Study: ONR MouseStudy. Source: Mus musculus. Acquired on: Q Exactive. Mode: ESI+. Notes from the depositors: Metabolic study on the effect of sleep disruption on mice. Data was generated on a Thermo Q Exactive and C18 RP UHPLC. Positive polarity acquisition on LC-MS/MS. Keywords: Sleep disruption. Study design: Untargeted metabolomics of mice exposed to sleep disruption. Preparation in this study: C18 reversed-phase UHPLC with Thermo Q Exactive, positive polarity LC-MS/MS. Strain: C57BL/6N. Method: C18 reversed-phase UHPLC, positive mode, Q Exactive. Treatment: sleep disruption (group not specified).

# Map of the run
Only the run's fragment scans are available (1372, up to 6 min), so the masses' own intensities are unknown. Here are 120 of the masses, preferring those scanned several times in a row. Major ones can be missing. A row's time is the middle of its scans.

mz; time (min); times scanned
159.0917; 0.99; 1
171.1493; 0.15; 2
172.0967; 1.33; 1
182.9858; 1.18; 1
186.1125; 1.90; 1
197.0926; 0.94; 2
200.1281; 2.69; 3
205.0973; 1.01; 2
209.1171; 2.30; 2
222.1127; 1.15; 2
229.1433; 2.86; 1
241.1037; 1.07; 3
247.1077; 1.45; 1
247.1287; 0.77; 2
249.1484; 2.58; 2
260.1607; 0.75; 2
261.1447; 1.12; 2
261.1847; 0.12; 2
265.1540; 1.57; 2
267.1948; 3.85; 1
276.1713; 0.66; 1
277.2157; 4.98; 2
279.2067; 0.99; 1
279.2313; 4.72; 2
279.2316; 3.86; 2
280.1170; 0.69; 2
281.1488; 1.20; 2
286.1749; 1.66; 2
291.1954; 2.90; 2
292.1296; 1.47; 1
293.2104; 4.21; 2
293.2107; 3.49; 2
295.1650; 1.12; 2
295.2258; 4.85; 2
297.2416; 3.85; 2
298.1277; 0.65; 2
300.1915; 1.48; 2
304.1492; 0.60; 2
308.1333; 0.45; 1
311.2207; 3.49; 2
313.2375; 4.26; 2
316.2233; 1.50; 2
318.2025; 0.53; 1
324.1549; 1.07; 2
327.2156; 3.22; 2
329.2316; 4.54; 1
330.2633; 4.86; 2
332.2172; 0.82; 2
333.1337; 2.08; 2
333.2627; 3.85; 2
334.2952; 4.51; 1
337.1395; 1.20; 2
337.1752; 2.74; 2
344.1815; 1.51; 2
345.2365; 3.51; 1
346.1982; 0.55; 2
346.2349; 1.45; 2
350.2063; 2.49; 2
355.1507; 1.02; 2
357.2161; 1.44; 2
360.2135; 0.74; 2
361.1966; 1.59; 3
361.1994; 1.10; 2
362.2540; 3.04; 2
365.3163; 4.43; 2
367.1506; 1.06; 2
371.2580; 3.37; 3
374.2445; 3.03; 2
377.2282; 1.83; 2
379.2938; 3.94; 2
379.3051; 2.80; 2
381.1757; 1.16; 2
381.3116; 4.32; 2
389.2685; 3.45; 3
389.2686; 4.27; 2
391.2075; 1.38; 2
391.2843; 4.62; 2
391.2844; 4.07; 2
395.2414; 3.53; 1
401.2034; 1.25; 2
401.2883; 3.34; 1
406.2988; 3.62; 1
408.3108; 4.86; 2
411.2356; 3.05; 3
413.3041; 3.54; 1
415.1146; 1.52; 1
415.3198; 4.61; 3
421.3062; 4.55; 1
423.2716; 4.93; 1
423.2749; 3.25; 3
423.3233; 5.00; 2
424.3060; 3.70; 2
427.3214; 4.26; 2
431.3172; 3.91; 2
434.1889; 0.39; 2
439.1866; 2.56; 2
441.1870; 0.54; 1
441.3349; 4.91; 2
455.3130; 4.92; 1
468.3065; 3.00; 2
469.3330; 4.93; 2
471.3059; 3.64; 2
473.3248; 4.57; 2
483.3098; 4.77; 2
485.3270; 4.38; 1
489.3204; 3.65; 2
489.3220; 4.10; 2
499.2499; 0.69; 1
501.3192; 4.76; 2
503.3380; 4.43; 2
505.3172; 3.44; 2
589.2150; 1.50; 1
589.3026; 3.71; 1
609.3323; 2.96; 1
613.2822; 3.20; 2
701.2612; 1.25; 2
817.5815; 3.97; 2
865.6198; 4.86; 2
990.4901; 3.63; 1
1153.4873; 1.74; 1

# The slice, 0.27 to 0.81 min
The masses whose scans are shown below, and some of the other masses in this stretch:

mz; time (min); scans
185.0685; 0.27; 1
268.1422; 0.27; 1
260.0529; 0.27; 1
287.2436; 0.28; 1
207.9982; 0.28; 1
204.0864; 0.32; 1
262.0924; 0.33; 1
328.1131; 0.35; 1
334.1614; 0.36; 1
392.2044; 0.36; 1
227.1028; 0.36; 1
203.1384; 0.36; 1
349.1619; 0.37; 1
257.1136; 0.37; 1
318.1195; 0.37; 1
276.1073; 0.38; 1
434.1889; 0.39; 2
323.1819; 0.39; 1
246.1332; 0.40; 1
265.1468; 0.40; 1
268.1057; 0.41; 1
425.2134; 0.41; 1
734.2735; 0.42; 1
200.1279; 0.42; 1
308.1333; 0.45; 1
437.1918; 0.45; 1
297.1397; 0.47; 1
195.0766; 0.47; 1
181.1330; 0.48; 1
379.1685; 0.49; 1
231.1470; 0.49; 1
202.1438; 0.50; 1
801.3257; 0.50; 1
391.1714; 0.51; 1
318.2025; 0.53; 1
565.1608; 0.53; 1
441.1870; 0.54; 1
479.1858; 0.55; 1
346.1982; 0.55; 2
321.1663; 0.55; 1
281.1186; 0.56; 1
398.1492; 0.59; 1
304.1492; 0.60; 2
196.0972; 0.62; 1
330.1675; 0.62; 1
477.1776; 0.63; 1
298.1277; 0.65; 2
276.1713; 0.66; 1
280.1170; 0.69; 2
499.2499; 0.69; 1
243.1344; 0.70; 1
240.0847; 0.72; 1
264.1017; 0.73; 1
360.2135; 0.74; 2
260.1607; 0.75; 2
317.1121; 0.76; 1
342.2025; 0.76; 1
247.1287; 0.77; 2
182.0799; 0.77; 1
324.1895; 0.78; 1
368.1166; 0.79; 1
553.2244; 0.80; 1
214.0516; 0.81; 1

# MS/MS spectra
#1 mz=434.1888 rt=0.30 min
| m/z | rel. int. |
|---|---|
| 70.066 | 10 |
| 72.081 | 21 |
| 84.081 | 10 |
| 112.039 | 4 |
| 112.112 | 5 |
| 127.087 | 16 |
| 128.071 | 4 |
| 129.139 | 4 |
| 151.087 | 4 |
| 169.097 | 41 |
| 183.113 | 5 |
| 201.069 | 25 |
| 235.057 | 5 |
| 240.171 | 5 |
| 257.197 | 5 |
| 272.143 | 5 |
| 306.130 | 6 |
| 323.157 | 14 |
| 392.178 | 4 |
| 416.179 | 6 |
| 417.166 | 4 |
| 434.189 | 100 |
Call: Ion C17H32N5O4S2+, likely [M+H]+ of C17H31N5O4S2; structure open.
Annotated peaks: 70.066 C4H8N+; 72.081 C4H10N+; 84.081 C5H10N+; 112.039 C5H6NO2+; 112.112 C7H14N+; 127.087 C6H11N2O+; 128.071 C6H10NO2+; 129.139 C7H17N2+; 151.087 C8H11N2O+; 169.097 C8H13N2O2+; 183.113 C9H15N2O2+; 240.171 C12H22N3O2+; 257.197 C12H25N4O2+; 272.143 C12H22N3O2S+; 306.130 C12H24N3O2S2+; 323.157 C12H27N4O2S2+; 392.178 C15H30N5O3S2+ (loss of C2H2O); 416.179 C17H30N5O3S2+ (loss of H2O); 417.166 C17H29N4O4S2+ (loss of NH3); 434.189 C17H32N5O4S2+ (precursor)

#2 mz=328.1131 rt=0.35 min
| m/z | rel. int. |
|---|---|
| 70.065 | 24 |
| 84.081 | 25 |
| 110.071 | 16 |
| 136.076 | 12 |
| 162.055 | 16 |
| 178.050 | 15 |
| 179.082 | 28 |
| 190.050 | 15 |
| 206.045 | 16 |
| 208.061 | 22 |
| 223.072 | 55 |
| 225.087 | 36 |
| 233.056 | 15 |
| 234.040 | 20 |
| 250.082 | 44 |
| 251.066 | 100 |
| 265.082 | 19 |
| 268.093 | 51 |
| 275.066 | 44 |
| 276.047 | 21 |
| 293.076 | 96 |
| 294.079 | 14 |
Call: Reads as metal adduct ion.

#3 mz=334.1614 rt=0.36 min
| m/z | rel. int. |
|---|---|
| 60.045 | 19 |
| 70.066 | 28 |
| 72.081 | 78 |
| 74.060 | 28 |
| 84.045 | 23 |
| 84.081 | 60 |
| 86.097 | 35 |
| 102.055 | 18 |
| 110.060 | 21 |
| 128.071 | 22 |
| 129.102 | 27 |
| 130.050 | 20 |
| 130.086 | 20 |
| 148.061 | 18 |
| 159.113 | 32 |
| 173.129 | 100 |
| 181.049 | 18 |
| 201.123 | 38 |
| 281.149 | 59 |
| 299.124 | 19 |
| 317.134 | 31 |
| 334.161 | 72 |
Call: Ion C13H24N3O7+, likely [M+H]+ of C13H23N3O7; structure open. A better scan would help confirm this.
Annotated peaks: 60.045 C2H6NO+; 70.066 C4H8N+; 72.081 C4H10N+; 74.060 C3H8NO+; 84.045 C4H6NO+; 84.081 C5H10N+; 86.097 C5H12N+; 102.055 C4H8NO2+; 110.060 C6H8NO+; 128.071 C6H10NO2+; 129.102 C6H13N2O+; 130.050 C5H8NO3+; 130.086 C6H12NO2+; 148.061 C5H10NO4+; 159.113 C7H15N2O2+; 173.129 C8H17N2O2+; 181.049 C9H9O4+; 201.123 C9H17N2O3+; 299.124 C13H19N2O6+ (loss of H2O + NH3); 317.134 C13H21N2O7+ (loss of NH3); 334.161 C13H24N3O7+ (precursor)

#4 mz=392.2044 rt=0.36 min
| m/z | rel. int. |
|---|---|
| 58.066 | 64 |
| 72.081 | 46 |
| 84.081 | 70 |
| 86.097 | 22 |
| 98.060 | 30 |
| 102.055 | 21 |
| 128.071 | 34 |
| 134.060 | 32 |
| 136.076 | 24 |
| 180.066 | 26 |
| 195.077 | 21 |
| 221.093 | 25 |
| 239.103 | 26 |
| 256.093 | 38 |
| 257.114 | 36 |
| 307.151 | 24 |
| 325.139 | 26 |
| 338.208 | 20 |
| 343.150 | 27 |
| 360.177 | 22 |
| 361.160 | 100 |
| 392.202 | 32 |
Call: Mass differences fit CH4O to 360.177. By mass alone: 102.055 C4H8NO2+, 86.097 C5H12N+, 84.081 C5H10N+, 72.081 C4H10N+, 58.066 C3H8N+.

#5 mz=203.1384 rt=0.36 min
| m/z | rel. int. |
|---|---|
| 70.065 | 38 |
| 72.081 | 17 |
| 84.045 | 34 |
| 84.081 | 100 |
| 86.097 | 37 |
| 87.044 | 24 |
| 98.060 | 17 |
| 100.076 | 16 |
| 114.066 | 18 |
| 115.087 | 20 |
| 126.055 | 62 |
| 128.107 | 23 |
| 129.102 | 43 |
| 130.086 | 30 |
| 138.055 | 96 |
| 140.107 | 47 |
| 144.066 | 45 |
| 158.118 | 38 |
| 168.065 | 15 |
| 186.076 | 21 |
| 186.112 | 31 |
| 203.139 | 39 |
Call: Ion C9H19N2O3+, likely [M+H]+ of C9H18N2O3; structure open.
Annotated peaks: 70.065 C4H8N+; 72.081 C4H10N+; 84.045 C4H6NO+; 84.081 C5H10N+; 86.097 C5H12N+; 87.044 C4H7O2+; 98.060 C5H8NO+; 100.076 C5H10NO+; 115.087 C5H11N2O+ (loss of C4H8O2); 126.055 C6H8NO2+; 128.107 C7H14NO+ (loss of C2H5NO2); 129.102 C6H13N2O+ (loss of C3H6O2); 130.086 C6H12NO2+ (loss of C3H7NO); 140.107 C8H14NO+ (loss of CH5NO2); 144.066 C6H10NO3+ (loss of C3H9N); 158.118 C8H16NO2+ (loss of CH3NO); 186.112 C9H16NO3+ (loss of NH3); 203.139 C9H19N2O3+ (precursor)

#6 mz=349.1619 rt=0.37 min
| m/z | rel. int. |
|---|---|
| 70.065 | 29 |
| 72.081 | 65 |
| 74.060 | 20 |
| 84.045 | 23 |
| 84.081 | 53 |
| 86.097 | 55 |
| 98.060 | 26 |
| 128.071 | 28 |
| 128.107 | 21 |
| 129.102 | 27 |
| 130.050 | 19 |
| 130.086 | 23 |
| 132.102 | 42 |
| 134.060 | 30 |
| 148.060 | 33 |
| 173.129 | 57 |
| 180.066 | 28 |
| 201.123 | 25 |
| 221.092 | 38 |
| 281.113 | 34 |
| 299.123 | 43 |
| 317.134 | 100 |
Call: Ion formula probably C14H25N2O8+. A better scan would help confirm this.
Annotated peaks: 70.065 C4H8N+; 72.081 C4H10N+; 74.060 C3H8NO+; 84.045 C4H6NO+; 84.081 C5H10N+; 86.097 C5H12N+; 98.060 C5H8NO+; 128.071 C6H10NO2+; 128.107 C7H14NO+; 129.102 C6H13N2O+; 130.050 C5H8NO3+; 130.086 C6H12NO2+; 132.102 C6H14NO2+; 134.060 C8H8NO+; 148.060 C5H10NO4+; 173.129 C8H17N2O2+; 180.066 C9H10NO3+; 201.123 C9H17N2O3+; 221.092 C11H13N2O3+; 281.113 C13H17N2O5+; 299.123 C13H19N2O6+; 317.134 C13H21N2O7+ (loss of CH4O)

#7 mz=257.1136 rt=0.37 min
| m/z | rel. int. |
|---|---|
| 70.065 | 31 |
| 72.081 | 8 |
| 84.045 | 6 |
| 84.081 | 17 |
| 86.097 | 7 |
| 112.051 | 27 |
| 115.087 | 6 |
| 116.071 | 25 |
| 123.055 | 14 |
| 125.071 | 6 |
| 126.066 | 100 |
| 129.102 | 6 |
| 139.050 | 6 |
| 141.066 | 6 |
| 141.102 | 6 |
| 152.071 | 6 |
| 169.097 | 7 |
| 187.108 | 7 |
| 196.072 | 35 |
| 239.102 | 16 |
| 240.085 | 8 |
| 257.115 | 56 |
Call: Ion formula probably C11H17N2O5+. A better scan would help confirm this.
Annotated peaks: 70.065 C4H8N+; 72.081 C4H10N+; 84.045 C4H6NO+; 84.081 C5H10N+; 86.097 C5H12N+; 115.087 C5H11N2O+; 116.071 C5H10NO2+; 123.055 C6H7N2O+; 125.071 C6H9N2O+; 129.102 C6H13N2O+; 139.050 C6H7N2O2+; 141.066 C6H9N2O2+; 141.102 C7H13N2O+; 152.071 C8H10NO2+; 169.097 C8H13N2O2+ (loss of C3H4O3); 187.108 C8H15N2O3+ (loss of C3H2O2); 196.072 C10H12O4+•; 239.102 C11H15N2O4+ (loss of H2O); 240.085 C11H14NO5+ (loss of NH3); 257.115 C11H17N2O5+ (precursor)

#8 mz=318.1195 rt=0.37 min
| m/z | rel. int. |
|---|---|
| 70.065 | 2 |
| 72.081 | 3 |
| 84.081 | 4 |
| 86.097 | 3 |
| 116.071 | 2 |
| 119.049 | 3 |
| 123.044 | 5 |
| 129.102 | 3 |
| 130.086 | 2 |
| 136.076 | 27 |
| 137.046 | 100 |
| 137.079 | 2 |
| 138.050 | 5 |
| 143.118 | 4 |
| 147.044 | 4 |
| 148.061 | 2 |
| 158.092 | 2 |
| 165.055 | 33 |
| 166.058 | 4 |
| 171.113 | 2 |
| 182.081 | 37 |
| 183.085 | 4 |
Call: Not annotated.

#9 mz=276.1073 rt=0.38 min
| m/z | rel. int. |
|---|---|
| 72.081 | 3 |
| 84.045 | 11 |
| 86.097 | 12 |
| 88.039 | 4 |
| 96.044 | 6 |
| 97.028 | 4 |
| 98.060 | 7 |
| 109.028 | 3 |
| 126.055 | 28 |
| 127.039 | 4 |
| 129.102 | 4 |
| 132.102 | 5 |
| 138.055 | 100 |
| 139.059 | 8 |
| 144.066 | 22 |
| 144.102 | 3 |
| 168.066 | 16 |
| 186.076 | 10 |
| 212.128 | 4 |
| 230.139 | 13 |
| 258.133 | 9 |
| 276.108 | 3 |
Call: [M+H-H2O]+ of C11H19NO8, probably N-Acetylmuramic Acid, CC(=O)NC1C(O)OC(CO)C(O)C1OC(C)C(=O)O.
Annotated peaks: 84.045 C4H6NO+; 86.097 C5H12N+; 96.044 C5H6NO+; 98.060 C5H8NO+; 126.055 C6H8NO2+; 127.039 C6H7O3+; 132.102 C6H14NO2+; 138.055 C7H8NO2+; 144.066 C6H10NO3+; 168.066 C8H10NO3+; 186.076 C8H12NO4+ (loss of C3H6O3); 276.108 C11H18NO7+ (precursor)
Structure candidates, most likely first: N-Acetylmuramic Acid, CC(=O)NC1C(O)OC(CO)C(O)C1OC(C)C(=O)O as [M+H-H2O]+ 74%; CC(O)=NC1C2OCC(O2)C(O)C1OC(C)C(=O)O as [M+H]+ 13%; not listed 13%

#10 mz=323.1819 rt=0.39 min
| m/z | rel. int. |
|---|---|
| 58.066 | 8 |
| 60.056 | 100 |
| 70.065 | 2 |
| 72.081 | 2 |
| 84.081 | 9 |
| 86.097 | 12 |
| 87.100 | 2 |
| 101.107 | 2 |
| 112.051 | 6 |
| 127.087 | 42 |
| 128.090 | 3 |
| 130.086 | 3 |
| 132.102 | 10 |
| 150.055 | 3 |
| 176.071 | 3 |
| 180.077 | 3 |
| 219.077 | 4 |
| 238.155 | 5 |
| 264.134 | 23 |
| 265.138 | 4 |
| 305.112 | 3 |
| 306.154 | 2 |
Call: By mass alone: 86.097 C5H12N+, 84.081 C5H10N+, 58.066 C3H8N+.

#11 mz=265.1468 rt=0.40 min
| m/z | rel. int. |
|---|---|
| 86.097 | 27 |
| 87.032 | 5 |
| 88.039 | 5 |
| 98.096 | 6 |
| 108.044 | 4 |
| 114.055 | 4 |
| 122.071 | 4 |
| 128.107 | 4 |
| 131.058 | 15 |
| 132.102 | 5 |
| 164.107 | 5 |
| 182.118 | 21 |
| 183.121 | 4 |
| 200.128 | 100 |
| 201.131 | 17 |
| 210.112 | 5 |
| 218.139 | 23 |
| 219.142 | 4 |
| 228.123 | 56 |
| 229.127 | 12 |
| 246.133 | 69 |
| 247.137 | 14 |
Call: Ion C11H22NO6+, likely [M+H]+ of C11H21NO6; structure open. What was isolated is the M+1 isotope of that ion.

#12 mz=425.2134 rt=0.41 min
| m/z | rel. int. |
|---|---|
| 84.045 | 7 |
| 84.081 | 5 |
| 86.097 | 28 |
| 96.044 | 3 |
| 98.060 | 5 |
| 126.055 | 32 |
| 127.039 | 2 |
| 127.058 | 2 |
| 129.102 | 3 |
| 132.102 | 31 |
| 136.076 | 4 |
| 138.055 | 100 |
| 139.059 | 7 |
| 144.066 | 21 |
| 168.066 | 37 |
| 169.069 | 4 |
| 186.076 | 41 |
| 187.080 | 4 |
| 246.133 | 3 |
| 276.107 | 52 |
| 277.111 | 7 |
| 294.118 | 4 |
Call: By mass alone: 144.066 C6H10NO3+, 86.097 C5H12N+, 84.045 C4H6NO+.

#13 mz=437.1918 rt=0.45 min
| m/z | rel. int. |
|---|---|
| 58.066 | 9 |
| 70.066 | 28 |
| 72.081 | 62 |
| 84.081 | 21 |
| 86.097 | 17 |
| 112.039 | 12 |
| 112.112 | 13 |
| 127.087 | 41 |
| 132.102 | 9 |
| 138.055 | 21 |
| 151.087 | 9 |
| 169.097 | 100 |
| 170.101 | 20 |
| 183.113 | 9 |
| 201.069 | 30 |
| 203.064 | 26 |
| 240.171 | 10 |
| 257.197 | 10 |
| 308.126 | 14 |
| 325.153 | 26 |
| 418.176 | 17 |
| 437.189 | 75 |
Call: By mass alone: 112.112 C7H14N+, 112.039 C5H6NO2+, 86.097 C5H12N+, 84.081 C5H10N+, 72.081 C4H10N+, 70.066 C4H8N+, 58.066 C3H8N+.

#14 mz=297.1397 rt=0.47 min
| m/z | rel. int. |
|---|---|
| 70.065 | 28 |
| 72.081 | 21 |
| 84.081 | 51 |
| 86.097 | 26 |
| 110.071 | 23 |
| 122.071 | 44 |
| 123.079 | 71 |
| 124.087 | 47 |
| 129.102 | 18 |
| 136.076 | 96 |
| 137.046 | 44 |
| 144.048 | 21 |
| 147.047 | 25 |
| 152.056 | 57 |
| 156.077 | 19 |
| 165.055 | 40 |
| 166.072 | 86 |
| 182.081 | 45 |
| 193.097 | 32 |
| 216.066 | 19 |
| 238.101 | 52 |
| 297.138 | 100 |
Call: By mass alone: 86.097 C5H12N+, 84.081 C5H10N+, 72.081 C4H10N+, 70.065 C4H8N+.

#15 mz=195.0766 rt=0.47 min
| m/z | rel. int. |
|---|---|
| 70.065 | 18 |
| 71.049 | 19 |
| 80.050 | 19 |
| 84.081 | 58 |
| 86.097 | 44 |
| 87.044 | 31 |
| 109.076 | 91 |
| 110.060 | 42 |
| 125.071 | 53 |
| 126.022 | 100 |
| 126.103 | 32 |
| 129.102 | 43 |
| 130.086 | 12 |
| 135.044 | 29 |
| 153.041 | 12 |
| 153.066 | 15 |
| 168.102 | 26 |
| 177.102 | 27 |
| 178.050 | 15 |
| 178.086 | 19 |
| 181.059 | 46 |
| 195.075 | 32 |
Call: Ion C9H11N2O3+, likely [M+H]+ of C9H10N2O3; structure open.
Annotated peaks: 70.065 C4H8N+; 71.049 C4H7O+; 80.050 C5H6N+; 87.044 C4H7O2+; 109.076 C6H9N2+ (loss of C3H2O3); 110.060 C6H8NO+ (loss of C3H3NO2); 125.071 C6H9N2O+ (loss of C3H2O2); 135.044 C8H7O2+ (loss of CH4N2O); 153.041 C7H7NO3+•; 153.066 C7H9N2O2+ (loss of C2H2O); 178.050 C9H8NO3+ (loss of NH3); 181.059 C8H9N2O3+ (loss of CH2); 195.075 C9H11N2O3+ (precursor)

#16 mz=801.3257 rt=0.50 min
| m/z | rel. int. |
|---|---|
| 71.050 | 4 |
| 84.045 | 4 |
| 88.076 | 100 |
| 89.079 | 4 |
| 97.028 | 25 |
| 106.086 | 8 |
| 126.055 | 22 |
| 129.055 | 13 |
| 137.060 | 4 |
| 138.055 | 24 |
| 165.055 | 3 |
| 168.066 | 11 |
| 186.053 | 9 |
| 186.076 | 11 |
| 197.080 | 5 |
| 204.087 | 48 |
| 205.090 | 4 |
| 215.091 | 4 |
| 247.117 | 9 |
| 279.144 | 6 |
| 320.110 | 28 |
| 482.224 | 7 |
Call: By mass alone: 106.086 C4H12NO2+, 88.076 C4H10NO+.

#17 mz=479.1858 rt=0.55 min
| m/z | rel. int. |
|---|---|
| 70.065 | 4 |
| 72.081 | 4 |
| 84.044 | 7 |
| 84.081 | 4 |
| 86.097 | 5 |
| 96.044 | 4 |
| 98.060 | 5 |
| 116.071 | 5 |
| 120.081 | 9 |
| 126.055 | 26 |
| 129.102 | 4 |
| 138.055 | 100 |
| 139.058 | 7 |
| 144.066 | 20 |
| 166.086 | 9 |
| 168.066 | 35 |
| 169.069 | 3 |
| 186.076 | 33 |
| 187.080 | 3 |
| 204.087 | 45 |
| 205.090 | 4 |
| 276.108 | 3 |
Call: [M+H-H2O]+ of C19H32N2O13; probably (NAG)(NAM)-None, CC(=O)NC1C(OC2C(CO)OC(O)C(NC(C)=O)C2OC(C)C(=O)O)OC(CO)C(O)C1O or a near isomer.
Annotated peaks: 70.065 C4H8N+; 84.044 C4H6NO+; 84.081 C5H10N+; 86.097 C5H12N+; 98.060 C5H8NO+; 116.071 C5H10NO2+; 120.081 C8H10N+; 126.055 C6H8NO2+; 138.055 C7H8NO2+; 144.066 C6H10NO3+; 166.086 C9H12NO2+; 168.066 C8H10NO3+; 186.076 C8H12NO4+; 204.087 C8H14NO5+
Structure candidates, most likely first: (NAG)(NAM)-None, CC(=O)NC1C(OC2C(CO)OC(O)C(NC(C)=O)C2OC(C)C(=O)O)OC(CO)C(O)C1O as [M+H-H2O]+ 47%; (NAG)(anNAM)-None, CC(=O)NC1C(OC2C3COC(O3)C(NC(C)=O)C2OC(C)C(=O)O)OC(CO)C(O)C1O as [M+H]+ 7%; beta-MurNAc-(1->4)-GlcpNAc, CC(=O)NC1C(O)OC(CO)C(OC2OC(CO)C(O)C(OC(C)C(=O)O)C2NC(C)=O)C1O as [M+H-H2O]+ 7%; CC(=O)NC1C(OC(=O)C(C)OC2C(O)C(CO)OC(O)C2NC(C)=O)OC(CO)C(O)C1O as [M+H-H2O]+ 3%; not listed 36%

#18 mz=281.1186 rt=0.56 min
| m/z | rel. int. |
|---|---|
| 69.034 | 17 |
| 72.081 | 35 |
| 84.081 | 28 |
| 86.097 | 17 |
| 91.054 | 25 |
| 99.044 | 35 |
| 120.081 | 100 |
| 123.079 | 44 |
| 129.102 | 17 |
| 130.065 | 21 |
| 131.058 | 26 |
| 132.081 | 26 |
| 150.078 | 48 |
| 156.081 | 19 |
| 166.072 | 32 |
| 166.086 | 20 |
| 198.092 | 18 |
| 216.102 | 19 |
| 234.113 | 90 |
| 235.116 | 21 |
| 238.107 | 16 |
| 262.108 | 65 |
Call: By mass alone: 156.081 C11H10N+, 120.081 C8H10N+, 91.054 C7H7+, 86.097 C5H12N+, 84.081 C5H10N+, 72.081 C4H10N+.

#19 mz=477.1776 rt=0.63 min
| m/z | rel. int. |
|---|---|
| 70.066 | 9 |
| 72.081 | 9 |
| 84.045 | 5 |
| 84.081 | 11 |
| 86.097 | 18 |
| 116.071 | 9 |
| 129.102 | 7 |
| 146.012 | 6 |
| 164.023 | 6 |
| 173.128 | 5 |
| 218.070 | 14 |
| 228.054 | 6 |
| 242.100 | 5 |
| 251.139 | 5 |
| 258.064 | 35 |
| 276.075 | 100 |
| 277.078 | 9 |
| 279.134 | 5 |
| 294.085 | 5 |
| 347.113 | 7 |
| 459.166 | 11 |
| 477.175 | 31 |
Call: Tentative formulas, best first: C25H25N4O6+, score 0.09. Mass differences fit H2O to 459.166. By mass alone: 116.071 C5H10NO2+, 86.097 C5H12N+, 84.081 C5H10N+, 72.081 C4H10N+, 70.066 C4H8N+.

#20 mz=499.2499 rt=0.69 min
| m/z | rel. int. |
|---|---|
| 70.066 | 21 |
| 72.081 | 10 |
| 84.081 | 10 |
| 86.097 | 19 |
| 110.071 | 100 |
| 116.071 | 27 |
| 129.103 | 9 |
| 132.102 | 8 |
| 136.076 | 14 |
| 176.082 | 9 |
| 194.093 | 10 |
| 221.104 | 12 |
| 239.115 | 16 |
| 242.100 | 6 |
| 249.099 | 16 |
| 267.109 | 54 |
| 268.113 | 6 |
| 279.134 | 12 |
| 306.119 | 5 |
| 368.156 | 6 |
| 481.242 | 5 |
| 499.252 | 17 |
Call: Ion C21H35N6O8+, likely [M+H]+ of C21H34N6O8; structure open. A better scan would help confirm this.
Annotated peaks: 70.066 C4H8N+; 72.081 C4H10N+; 84.081 C5H10N+; 86.097 C5H12N+; 110.071 C5H8N3+; 116.071 C5H10NO2+; 129.103 C6H13N2O+; 132.102 C6H14NO2+; 136.076 C8H10NO+; 176.082 C9H10N3O+; 194.093 C9H12N3O2+; 221.104 C10H13N4O2+; 249.099 C11H13N4O3+; 279.134 C14H19N2O4+; 368.156 C15H22N5O6+; 481.242 C21H33N6O7+ (loss of H2O); 499.252 C21H35N6O8+ (precursor)
Structure candidates for C21H34N6O8 [M+H]+, most likely first: CC(C)CC(NC(=O)C(NC(=O)C(CCC(=O)O)NC(=O)C(N)Cc1cnc[nH]1)C(C)O)C(=O)O (in silico) 6%; CCC(C)C(NC(=O)C(NC(=O)C(CCC(=O)O)NC(=O)C(N)Cc1cnc[nH]1)C(C)O)C(=O)O (in silico) 6%; not listed 88%

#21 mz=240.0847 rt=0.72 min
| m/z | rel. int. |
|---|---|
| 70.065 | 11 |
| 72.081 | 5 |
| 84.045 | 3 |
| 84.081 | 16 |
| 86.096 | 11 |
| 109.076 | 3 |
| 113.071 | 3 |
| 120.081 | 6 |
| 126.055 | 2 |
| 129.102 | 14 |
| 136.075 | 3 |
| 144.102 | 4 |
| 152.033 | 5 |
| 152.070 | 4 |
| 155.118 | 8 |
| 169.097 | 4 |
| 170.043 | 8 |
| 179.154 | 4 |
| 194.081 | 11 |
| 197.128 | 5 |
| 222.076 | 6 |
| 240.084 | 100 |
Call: By mass alone: 120.081 C8H10N+, 109.076 C6H9N2+, 86.096 C5H12N+, 84.081 C5H10N+, 84.045 C4H6NO+, 72.081 C4H10N+, 70.065 C4H8N+.

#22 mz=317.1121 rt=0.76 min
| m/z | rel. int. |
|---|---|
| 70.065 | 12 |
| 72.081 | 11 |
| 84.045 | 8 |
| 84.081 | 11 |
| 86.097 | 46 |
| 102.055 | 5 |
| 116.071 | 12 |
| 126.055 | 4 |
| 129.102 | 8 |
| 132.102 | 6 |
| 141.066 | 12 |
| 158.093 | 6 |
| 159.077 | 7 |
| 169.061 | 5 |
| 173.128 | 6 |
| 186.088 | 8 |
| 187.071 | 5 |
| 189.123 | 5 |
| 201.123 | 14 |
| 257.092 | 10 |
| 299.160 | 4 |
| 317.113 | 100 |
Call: Mass differences fit C2H4O2 to 257.092. By mass alone: 116.071 C5H10NO2+, 102.055 C4H8NO2+, 86.097 C5H12N+, 84.081 C5H10N+, 84.045 C4H6NO+, 72.081 C4H10N+, 70.065 C4H8N+.

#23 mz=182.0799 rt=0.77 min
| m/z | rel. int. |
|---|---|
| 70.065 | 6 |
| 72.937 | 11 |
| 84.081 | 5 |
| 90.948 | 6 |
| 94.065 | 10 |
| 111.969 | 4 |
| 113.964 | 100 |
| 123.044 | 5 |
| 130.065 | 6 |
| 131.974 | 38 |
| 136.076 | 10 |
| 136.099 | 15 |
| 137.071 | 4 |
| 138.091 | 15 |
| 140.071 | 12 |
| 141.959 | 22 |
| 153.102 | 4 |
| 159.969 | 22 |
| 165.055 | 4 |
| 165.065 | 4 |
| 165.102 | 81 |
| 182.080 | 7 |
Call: Ion formula probably C9H12NO3+. A better scan would help confirm this. Much of the strong signal is not assigned to this ion.

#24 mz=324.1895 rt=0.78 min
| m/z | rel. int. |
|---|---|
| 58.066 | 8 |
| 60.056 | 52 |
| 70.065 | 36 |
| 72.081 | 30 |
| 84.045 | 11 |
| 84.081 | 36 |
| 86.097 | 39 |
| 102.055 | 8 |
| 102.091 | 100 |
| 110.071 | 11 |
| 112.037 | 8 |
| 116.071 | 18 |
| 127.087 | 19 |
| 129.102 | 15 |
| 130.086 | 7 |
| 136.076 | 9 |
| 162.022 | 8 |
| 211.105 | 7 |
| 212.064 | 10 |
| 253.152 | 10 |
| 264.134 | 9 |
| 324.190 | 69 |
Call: Ion C14H27N3NaO4+, likely [M+Na]+ of C14H27N3O4; structure open.
Annotated peaks: 58.066 C3H8N+; 70.065 C4H8N+; 72.081 C4H10N+; 84.045 C4H6NO+; 84.081 C5H10N+; 86.097 C5H12N+; 102.055 C4H8NO2+; 102.091 C5H12NO+; 110.071 C5H8N3+; 112.037 C3H7NNaO2+; 116.071 C5H10NO2+; 127.087 C6H11N2O+; 129.102 C6H13N2O+; 130.086 C6H12NO2+; 136.076 C8H10NO+; 211.105 C8H16N2NaO3+; 212.064 C6H11N3NaO4+; 253.152 C11H22N2NaO3+ (loss of C3H5NO); 324.190 C14H27N3NaO4+ (precursor)

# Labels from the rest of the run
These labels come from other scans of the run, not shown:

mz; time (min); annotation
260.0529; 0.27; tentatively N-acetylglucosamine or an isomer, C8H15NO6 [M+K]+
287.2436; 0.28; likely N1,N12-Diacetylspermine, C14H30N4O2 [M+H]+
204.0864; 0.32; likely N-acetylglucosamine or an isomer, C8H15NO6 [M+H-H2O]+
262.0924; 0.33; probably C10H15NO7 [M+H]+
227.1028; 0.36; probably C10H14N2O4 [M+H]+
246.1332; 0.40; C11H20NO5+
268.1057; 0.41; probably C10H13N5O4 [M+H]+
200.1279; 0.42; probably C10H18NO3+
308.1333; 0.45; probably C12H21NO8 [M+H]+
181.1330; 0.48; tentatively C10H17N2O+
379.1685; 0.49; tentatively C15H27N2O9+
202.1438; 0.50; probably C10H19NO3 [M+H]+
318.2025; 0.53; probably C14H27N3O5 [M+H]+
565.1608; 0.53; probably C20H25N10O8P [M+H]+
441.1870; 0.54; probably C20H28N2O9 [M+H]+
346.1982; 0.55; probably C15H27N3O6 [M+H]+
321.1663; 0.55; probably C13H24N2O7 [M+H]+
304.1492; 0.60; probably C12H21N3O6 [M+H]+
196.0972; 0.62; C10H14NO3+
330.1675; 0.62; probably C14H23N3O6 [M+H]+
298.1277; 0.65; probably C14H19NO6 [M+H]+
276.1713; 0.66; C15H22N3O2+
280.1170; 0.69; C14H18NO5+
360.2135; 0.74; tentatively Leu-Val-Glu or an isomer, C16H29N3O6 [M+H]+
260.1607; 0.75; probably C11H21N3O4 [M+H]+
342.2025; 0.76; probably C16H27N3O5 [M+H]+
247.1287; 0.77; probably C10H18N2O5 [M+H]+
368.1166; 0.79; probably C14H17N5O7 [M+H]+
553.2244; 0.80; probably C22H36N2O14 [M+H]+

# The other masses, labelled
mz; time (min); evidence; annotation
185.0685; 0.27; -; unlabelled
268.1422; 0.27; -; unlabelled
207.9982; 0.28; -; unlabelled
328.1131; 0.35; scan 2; probably a metal adduct ion
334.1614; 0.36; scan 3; probably C13H23N3O7 [M+H]+
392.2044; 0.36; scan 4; unlabelled
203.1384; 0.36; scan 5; probably C9H18N2O3 [M+H]+
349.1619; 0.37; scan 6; tentatively C14H25N2O8+
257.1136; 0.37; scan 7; tentatively C11H17N2O5+
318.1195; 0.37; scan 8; unlabelled
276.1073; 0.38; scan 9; likely N-Acetylmuramic Acid, C11H19NO8 [M+H-H2O]+
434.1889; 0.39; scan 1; probably C17H31N5O4S2 [M+H]+
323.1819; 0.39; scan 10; unlabelled
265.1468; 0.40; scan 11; perhaps an isotope peak of C11H22NO6+
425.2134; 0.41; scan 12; unlabelled
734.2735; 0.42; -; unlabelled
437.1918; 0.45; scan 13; unlabelled
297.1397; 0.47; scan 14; unlabelled
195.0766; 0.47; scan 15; probably C9H10N2O3 [M+H]+
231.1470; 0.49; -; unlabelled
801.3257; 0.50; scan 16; unlabelled
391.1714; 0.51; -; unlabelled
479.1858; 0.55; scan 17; likely (NAG)(NAM)-None or an isomer, C19H32N2O13 [M+H-H2O]+
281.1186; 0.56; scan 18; unlabelled
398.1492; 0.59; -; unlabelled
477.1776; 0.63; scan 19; unlabelled
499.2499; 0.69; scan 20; probably C21H34N6O8 [M+H]+
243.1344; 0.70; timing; probably [M+H-NH3]+ of the molecule that gives 260.1607 (C11H21N3O4)
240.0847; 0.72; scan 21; unlabelled
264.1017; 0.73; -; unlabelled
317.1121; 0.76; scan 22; unlabelled
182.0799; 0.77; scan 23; tentatively C9H12NO3+ (the spectrum may be mixed)
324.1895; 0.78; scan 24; probably C14H27N3O4 [M+Na]+
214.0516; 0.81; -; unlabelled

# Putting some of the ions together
- At 0.75 min, 2 masses probably come from one molecule, C11H21N3O4: 260.1607 [M+H]+ and 243.1344 [M+H-NH3]+.